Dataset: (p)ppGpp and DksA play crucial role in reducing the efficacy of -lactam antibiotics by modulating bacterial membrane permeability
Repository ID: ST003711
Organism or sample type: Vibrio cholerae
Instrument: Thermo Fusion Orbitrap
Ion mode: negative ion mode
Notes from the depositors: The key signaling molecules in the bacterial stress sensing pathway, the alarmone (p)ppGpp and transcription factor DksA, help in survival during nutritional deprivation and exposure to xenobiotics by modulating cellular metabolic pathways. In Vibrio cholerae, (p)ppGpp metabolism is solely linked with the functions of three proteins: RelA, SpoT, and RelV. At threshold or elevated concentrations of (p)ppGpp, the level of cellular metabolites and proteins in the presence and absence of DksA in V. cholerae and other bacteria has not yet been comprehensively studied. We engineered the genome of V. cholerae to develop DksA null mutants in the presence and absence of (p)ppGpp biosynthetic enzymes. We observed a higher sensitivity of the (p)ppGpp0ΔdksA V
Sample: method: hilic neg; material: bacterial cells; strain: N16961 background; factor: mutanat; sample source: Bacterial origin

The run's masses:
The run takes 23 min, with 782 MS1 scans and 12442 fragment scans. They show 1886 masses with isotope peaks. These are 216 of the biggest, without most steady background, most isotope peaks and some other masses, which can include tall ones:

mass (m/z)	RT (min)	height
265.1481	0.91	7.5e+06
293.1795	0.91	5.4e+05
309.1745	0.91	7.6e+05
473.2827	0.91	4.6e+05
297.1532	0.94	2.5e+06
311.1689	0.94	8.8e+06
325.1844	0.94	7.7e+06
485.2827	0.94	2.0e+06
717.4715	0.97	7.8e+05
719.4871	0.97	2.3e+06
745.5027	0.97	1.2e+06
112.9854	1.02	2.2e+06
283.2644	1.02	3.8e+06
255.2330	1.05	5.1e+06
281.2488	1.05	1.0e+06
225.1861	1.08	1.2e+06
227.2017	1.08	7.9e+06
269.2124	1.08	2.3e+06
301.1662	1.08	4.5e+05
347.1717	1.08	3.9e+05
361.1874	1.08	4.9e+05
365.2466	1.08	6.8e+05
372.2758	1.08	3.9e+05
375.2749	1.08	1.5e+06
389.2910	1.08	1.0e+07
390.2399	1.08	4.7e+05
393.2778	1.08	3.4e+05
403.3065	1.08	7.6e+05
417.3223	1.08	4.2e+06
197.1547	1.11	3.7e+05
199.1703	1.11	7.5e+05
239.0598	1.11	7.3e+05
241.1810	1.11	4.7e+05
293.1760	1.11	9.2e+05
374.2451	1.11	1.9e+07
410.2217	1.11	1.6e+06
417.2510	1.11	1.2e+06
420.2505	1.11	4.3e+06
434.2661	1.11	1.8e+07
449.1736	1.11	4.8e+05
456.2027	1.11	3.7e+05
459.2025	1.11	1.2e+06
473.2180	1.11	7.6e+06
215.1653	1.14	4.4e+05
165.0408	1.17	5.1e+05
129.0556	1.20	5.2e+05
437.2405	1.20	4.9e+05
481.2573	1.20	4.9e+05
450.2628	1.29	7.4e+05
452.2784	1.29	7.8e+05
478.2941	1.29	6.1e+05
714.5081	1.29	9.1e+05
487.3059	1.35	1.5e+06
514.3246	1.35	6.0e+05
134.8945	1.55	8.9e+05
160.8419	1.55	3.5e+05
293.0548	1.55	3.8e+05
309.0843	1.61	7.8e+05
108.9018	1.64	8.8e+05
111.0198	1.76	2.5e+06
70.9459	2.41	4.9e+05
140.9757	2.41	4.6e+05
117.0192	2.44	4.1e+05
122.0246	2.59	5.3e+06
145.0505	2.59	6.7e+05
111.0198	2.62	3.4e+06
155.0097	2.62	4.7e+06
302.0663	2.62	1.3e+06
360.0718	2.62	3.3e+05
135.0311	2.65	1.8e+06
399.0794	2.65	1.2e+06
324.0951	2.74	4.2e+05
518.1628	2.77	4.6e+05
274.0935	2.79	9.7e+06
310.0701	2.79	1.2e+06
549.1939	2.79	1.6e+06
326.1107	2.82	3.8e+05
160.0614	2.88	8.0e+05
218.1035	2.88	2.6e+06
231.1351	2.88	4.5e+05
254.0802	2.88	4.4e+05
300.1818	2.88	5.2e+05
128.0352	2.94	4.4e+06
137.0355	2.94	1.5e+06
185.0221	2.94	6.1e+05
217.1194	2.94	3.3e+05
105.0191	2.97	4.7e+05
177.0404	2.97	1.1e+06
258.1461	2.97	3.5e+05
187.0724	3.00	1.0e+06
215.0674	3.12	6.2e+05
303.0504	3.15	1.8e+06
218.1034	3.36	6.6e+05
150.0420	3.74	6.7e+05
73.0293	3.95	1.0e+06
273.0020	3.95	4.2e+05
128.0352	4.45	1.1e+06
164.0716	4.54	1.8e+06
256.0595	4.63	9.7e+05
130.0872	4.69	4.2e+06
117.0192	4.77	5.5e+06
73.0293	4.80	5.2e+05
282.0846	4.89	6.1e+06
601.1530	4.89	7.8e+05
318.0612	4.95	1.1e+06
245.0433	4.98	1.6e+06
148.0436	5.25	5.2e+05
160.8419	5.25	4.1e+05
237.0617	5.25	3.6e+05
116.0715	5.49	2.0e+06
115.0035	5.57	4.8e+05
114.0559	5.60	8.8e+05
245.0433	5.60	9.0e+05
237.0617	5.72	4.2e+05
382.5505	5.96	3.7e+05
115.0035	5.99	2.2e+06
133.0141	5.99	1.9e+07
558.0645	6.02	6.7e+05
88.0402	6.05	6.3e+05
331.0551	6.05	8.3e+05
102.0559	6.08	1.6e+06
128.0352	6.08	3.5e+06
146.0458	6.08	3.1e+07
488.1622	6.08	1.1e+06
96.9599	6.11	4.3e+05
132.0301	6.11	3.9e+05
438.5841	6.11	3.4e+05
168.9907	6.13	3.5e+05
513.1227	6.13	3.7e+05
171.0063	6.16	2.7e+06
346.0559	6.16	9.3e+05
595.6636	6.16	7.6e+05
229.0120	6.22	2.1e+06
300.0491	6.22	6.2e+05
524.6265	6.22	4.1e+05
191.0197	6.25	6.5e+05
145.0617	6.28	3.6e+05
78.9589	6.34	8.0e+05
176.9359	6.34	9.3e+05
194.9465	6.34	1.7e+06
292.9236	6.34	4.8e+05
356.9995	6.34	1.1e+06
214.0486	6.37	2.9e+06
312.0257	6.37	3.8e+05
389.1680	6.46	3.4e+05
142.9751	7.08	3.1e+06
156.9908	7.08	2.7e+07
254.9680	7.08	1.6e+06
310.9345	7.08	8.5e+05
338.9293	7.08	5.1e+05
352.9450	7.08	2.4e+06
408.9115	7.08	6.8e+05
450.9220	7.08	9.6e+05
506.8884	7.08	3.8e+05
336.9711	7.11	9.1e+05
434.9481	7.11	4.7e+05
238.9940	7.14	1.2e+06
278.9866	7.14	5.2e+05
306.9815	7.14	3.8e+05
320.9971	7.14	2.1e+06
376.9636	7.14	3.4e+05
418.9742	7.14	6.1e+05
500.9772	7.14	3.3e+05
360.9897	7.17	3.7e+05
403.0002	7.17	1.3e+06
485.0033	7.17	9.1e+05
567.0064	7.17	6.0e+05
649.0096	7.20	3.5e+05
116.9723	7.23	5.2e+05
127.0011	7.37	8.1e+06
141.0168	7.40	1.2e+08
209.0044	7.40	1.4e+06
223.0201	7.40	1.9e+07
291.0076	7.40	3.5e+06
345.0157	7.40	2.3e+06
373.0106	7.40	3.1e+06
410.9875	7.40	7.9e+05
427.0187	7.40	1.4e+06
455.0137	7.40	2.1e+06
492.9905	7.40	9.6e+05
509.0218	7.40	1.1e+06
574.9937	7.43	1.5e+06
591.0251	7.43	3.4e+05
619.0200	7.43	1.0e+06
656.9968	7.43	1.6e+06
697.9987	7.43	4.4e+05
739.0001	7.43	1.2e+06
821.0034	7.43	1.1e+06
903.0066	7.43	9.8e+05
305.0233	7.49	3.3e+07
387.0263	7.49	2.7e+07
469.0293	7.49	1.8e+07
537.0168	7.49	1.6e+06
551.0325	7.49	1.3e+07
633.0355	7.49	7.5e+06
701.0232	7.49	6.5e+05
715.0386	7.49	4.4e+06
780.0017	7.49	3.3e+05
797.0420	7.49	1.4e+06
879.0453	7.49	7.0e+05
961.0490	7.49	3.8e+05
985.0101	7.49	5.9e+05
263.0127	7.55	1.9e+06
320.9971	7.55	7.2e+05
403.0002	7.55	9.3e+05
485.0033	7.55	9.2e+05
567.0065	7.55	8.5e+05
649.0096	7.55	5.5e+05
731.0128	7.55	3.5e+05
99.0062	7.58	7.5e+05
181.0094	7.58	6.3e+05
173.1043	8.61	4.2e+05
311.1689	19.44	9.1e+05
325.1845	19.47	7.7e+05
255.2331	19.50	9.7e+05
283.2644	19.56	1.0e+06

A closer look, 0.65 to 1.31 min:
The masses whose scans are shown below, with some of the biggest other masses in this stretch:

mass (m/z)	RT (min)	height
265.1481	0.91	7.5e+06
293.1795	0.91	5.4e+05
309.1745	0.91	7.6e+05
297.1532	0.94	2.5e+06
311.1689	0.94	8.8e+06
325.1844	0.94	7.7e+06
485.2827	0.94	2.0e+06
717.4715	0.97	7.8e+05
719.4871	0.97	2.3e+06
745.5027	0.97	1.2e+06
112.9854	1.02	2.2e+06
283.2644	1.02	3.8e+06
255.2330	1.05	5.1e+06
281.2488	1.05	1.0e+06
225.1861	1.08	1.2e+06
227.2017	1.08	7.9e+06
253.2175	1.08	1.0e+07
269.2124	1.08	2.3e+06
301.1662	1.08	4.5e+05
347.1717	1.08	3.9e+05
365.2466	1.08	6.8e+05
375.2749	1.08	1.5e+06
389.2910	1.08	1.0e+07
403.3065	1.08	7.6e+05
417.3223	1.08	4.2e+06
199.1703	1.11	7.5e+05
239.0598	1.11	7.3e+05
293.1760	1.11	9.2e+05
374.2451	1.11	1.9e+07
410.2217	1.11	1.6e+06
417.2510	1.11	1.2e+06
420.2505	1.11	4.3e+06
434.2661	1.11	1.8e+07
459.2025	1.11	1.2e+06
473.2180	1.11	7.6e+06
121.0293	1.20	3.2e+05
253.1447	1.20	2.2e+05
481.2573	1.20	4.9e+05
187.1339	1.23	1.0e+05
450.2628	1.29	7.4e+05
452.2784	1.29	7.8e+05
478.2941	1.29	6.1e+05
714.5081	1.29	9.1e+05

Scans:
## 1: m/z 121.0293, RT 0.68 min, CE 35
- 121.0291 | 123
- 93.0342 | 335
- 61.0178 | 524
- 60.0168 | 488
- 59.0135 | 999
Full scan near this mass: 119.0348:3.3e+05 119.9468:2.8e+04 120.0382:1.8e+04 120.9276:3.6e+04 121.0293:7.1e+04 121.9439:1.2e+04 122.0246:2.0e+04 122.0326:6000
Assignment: C7H5O2-; most likely C7H6O2 as [M-H]-. No structure assigned.

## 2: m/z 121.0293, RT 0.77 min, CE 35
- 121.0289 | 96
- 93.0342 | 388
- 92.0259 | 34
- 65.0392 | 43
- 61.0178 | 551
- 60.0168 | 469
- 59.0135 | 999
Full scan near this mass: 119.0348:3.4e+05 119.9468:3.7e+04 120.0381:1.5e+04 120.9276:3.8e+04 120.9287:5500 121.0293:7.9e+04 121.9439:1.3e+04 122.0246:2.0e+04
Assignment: C7H5O2-; most likely C7H6O2 as [M-H]-. No structure assigned.

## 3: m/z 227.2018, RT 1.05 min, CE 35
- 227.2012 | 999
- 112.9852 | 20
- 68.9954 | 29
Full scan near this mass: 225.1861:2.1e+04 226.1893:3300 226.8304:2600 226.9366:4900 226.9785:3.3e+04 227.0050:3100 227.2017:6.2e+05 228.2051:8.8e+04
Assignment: C14H27O2-; most likely C14H28O2 as [M-H]-. No structure assigned.

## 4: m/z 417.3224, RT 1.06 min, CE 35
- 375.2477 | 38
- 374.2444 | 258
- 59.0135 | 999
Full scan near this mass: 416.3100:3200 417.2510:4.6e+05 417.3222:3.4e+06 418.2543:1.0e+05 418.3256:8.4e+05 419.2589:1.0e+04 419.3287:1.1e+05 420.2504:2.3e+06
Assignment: Ion formula C23H45O6-; adduct and structure open.
Annotated peaks: 59.0135 C2H3O2-

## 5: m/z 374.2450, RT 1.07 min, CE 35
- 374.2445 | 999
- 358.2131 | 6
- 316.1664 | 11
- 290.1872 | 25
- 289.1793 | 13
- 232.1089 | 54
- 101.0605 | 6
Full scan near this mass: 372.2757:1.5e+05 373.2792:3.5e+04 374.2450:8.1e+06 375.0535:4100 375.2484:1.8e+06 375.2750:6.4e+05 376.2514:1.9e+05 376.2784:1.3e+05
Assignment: Ion formula C21H32N3O3-; adduct and structure open. Class: Benzene and substituted derivatives.
Annotated peaks: 374.2445 C21H32N3O3- precursor; 358.2131 C20H28N3O3- loss of CH4; 316.1664 C17H22N3O3- loss of C4H10; 290.1872 C16H24N3O2- loss of C5H8O; 289.1793 C18H25O3- loss of C3H7N3; 232.1089 C12H14N3O2-; 101.0605 C5H9O2-

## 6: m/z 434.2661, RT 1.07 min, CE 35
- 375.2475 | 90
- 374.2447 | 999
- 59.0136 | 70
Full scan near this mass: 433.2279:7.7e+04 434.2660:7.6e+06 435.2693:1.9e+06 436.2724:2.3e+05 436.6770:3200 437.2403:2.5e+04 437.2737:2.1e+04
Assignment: C23H36N3O5-; most likely C21H33N3O3 as [M+CH3COO]-. No structure assigned.

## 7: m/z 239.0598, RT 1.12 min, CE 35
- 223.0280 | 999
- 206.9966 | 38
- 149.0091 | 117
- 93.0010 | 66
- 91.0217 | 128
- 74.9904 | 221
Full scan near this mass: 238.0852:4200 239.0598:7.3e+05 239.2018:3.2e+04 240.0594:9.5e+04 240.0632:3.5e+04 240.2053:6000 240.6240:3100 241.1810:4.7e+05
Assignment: C8H15O6S- fits the precursor's mass; [M-H]- of C8H16O6S. Structure not assigned.
Annotated peaks: 223.0280 C7H11O6S- loss of CH4; 149.0091 C4H5O6- loss of C4H10S; 93.0010 C2H5O2S-; 91.0217 C3H7OS-; 74.9904 C2H3OS-

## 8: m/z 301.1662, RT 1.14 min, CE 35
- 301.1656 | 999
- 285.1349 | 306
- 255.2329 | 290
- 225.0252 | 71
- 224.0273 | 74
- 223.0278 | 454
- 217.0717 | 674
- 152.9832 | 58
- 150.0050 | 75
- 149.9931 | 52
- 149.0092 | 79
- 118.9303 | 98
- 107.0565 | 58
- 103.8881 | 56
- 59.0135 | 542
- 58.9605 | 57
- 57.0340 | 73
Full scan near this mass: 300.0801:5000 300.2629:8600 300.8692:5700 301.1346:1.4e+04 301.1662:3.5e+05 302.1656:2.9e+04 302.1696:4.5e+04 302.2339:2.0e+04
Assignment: Formula: undetermined. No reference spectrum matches.

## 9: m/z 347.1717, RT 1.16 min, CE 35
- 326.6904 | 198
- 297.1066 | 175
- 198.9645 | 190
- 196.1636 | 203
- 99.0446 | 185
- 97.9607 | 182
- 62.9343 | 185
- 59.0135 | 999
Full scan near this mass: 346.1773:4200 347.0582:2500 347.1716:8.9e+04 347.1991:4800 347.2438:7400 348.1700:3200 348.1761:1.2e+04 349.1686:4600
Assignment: Ranked ion formulas (unconfirmed): C16H27O8-, score 0.32. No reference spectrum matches.

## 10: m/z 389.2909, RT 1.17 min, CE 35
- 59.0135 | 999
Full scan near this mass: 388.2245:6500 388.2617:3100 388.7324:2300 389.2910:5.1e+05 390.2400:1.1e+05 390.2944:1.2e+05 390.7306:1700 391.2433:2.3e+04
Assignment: Ion formula C21H41O6-; adduct and structure open.
Annotated peaks: 59.0135 C2H3O2-

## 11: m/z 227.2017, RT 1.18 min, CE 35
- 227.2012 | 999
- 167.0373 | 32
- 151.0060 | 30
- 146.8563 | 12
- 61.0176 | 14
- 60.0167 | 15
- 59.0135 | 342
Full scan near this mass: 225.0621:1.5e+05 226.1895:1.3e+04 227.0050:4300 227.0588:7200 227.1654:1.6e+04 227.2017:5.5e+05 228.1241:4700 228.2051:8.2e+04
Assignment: C14H27O2-; most likely C14H28O2 as [M-H]-. No structure assigned. Class: Fatty Acyls.
Annotated peaks: 227.2012 C14H27O2- precursor; 59.0135 C2H3O2-
Candidates for C14H28O2 [M-H]-, with the chance of each: Dodecyl acetate, CCCCCCCCCCCCOC(C)=O 45%; other 55%

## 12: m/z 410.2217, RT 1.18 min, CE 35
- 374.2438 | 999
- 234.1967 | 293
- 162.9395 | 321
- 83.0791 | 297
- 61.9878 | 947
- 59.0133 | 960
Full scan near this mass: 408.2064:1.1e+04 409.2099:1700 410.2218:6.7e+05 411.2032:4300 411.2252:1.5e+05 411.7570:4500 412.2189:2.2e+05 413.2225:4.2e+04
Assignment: Comes out with scan 6, and together they fit one molecule, C21H33N3O3, as [M+CH3COO]- there and [M+Cl]- here. The ion is then C21H33ClN3O3-.
Annotated peaks: 374.2438 C21H32N3O3- loss of HCl; 234.1967 C14H24N3-; 59.0133 C2H3O2-

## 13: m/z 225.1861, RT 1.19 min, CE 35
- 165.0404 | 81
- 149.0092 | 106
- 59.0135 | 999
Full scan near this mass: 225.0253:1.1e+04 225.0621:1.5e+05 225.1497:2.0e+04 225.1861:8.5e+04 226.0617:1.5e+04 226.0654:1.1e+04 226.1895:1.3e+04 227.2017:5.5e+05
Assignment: Ion formula C14H25O2-; adduct and structure open.
Annotated peaks: 59.0135 C2H3O2-

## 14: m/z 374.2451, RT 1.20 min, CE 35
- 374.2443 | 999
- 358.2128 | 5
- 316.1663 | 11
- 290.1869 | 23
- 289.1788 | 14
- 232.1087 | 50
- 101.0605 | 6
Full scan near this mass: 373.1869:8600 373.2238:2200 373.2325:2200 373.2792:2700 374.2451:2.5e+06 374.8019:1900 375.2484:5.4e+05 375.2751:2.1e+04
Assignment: Appears at about the same time as scan 6, and together they fit one molecule, C21H33N3O3, as [M+CH3COO]- there and [M-H]- here. The ion is then C21H32N3O3-.
Annotated peaks: 374.2443 C21H32N3O3- precursor; 358.2128 C20H28N3O3- loss of CH4; 316.1663 C17H22N3O3- loss of C4H10; 290.1869 C16H24N3O2- loss of C5H8O; 289.1788 C16H23N3O2-•; 232.1087 C12H14N3O2-; 101.0605 C5H9O2-

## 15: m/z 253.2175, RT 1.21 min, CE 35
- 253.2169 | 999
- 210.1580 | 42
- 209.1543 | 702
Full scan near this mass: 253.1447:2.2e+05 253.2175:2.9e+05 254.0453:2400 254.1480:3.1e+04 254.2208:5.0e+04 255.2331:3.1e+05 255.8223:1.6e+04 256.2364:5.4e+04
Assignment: Ion formula C16H29O2-; adduct and structure open.
Annotated peaks: 253.2169 C16H29O2- precursor; 209.1543 C13H21O2- loss of C3H8

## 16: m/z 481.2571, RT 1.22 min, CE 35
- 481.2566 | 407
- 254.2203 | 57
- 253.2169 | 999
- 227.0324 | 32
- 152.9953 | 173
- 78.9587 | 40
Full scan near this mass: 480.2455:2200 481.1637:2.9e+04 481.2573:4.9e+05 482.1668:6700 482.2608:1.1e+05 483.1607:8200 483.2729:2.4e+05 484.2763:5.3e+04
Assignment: Level 3: LPG 16:1 | C22H43O9P | [M-H]-.
Annotated peaks: 481.2566 C22H42O9P- precursor; 253.2169 C16H29O2-; 152.9953 C3H6O5P-; 78.9587 O3P-

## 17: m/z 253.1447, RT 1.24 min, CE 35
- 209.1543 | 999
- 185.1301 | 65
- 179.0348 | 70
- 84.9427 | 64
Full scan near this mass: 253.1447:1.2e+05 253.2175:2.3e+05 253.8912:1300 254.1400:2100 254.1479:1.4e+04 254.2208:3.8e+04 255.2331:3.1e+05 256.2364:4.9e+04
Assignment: Ion formula C14H21O4-; adduct and structure open.
Annotated peaks: 209.1543 C13H21O2- loss of CO2
Candidates for C14H22O4 [M-H]-, with the chance of each: C=C1C(=O)OC(CCCCCCCC)C1C(=O)O 12%; other 88%

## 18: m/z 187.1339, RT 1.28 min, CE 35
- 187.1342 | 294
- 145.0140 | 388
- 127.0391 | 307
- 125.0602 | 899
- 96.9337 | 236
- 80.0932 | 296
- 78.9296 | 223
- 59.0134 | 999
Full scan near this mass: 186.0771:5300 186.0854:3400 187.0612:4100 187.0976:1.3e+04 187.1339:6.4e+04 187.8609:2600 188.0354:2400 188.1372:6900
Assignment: C10H19O3-; most likely C10H20O3 as [M-H]-. No structure assigned.
Annotated peaks: 187.1342 C10H19O3- precursor; 125.0602 C7H9O2-; 59.0134 C2H3O2-
Candidates for C10H20O3 [M-H]-, with the chance of each: 3-Hydroxydecanoic acid, CCCCCCCC(O)CC(=O)O 26%; other 74%

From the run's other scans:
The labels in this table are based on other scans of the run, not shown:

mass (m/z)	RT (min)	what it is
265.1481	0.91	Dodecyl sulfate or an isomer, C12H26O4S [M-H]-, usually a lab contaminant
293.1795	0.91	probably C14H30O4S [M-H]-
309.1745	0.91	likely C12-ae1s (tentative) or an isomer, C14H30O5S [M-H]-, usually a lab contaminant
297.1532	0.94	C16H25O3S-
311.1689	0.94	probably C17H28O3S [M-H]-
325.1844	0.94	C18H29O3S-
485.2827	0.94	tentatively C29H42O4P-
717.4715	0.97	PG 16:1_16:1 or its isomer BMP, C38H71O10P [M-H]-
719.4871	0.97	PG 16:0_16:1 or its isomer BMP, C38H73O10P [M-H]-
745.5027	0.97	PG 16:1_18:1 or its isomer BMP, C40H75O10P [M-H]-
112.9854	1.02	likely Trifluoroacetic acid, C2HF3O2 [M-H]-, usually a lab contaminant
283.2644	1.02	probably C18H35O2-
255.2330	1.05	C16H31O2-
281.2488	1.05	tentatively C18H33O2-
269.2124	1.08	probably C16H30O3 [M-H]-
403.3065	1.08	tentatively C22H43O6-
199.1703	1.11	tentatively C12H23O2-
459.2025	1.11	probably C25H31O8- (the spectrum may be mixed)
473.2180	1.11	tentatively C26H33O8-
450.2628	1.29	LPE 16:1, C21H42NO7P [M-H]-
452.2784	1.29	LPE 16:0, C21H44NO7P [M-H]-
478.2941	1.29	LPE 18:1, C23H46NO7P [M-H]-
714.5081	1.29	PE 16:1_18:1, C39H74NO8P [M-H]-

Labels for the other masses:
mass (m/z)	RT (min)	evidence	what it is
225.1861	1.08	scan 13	C14H25O2-
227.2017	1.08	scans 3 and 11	probably C14H28O2 [M-H]-
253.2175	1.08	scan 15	C16H29O2-
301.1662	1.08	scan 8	not assigned
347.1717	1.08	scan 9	not assigned
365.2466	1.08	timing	probably [M+Cl]- of the molecule that gives 389.2910 (C19H38O4)
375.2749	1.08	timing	probably [M+HCOO]- of the molecule that gives 389.2910 (C19H38O4)
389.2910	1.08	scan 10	C21H41O6-, which with 375.2749 and 365.2466 fits [M+CH3COO]- of C19H38O4
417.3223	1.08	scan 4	C23H45O6-
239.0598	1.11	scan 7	probably C8H16O6S [M-H]-
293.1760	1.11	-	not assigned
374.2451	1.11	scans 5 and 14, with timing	probably [M-H]- of the molecule that gives 434.2661 (C21H33N3O3)
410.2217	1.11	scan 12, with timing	probably [M+Cl]- of the molecule that gives 434.2661 (C21H33N3O3)
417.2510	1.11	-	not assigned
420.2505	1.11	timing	probably [M+HCOO]- of the molecule that gives 434.2661 (C21H33N3O3)
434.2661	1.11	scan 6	probably C21H33N3O3 [M+CH3COO]-
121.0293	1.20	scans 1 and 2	probably C7H6O2 [M-H]-
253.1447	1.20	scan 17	C14H21O4-
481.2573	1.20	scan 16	LPG 16:1, C22H43O9P [M-H]-
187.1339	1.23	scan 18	probably C10H20O3 [M-H]-

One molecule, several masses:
- At 1.08 min, 3 masses probably come from one molecule, C19H38O4: 389.2910 [M+CH3COO]-, 375.2749 [M+HCOO]- and 365.2466 [M+Cl]-.
- At 1.11 min, 4 masses probably come from one molecule, C21H33N3O3: 434.2661 [M+CH3COO]-, 374.2451 [M-H]-, 420.2505 [M+HCOO]- and 410.2217 [M+Cl]-.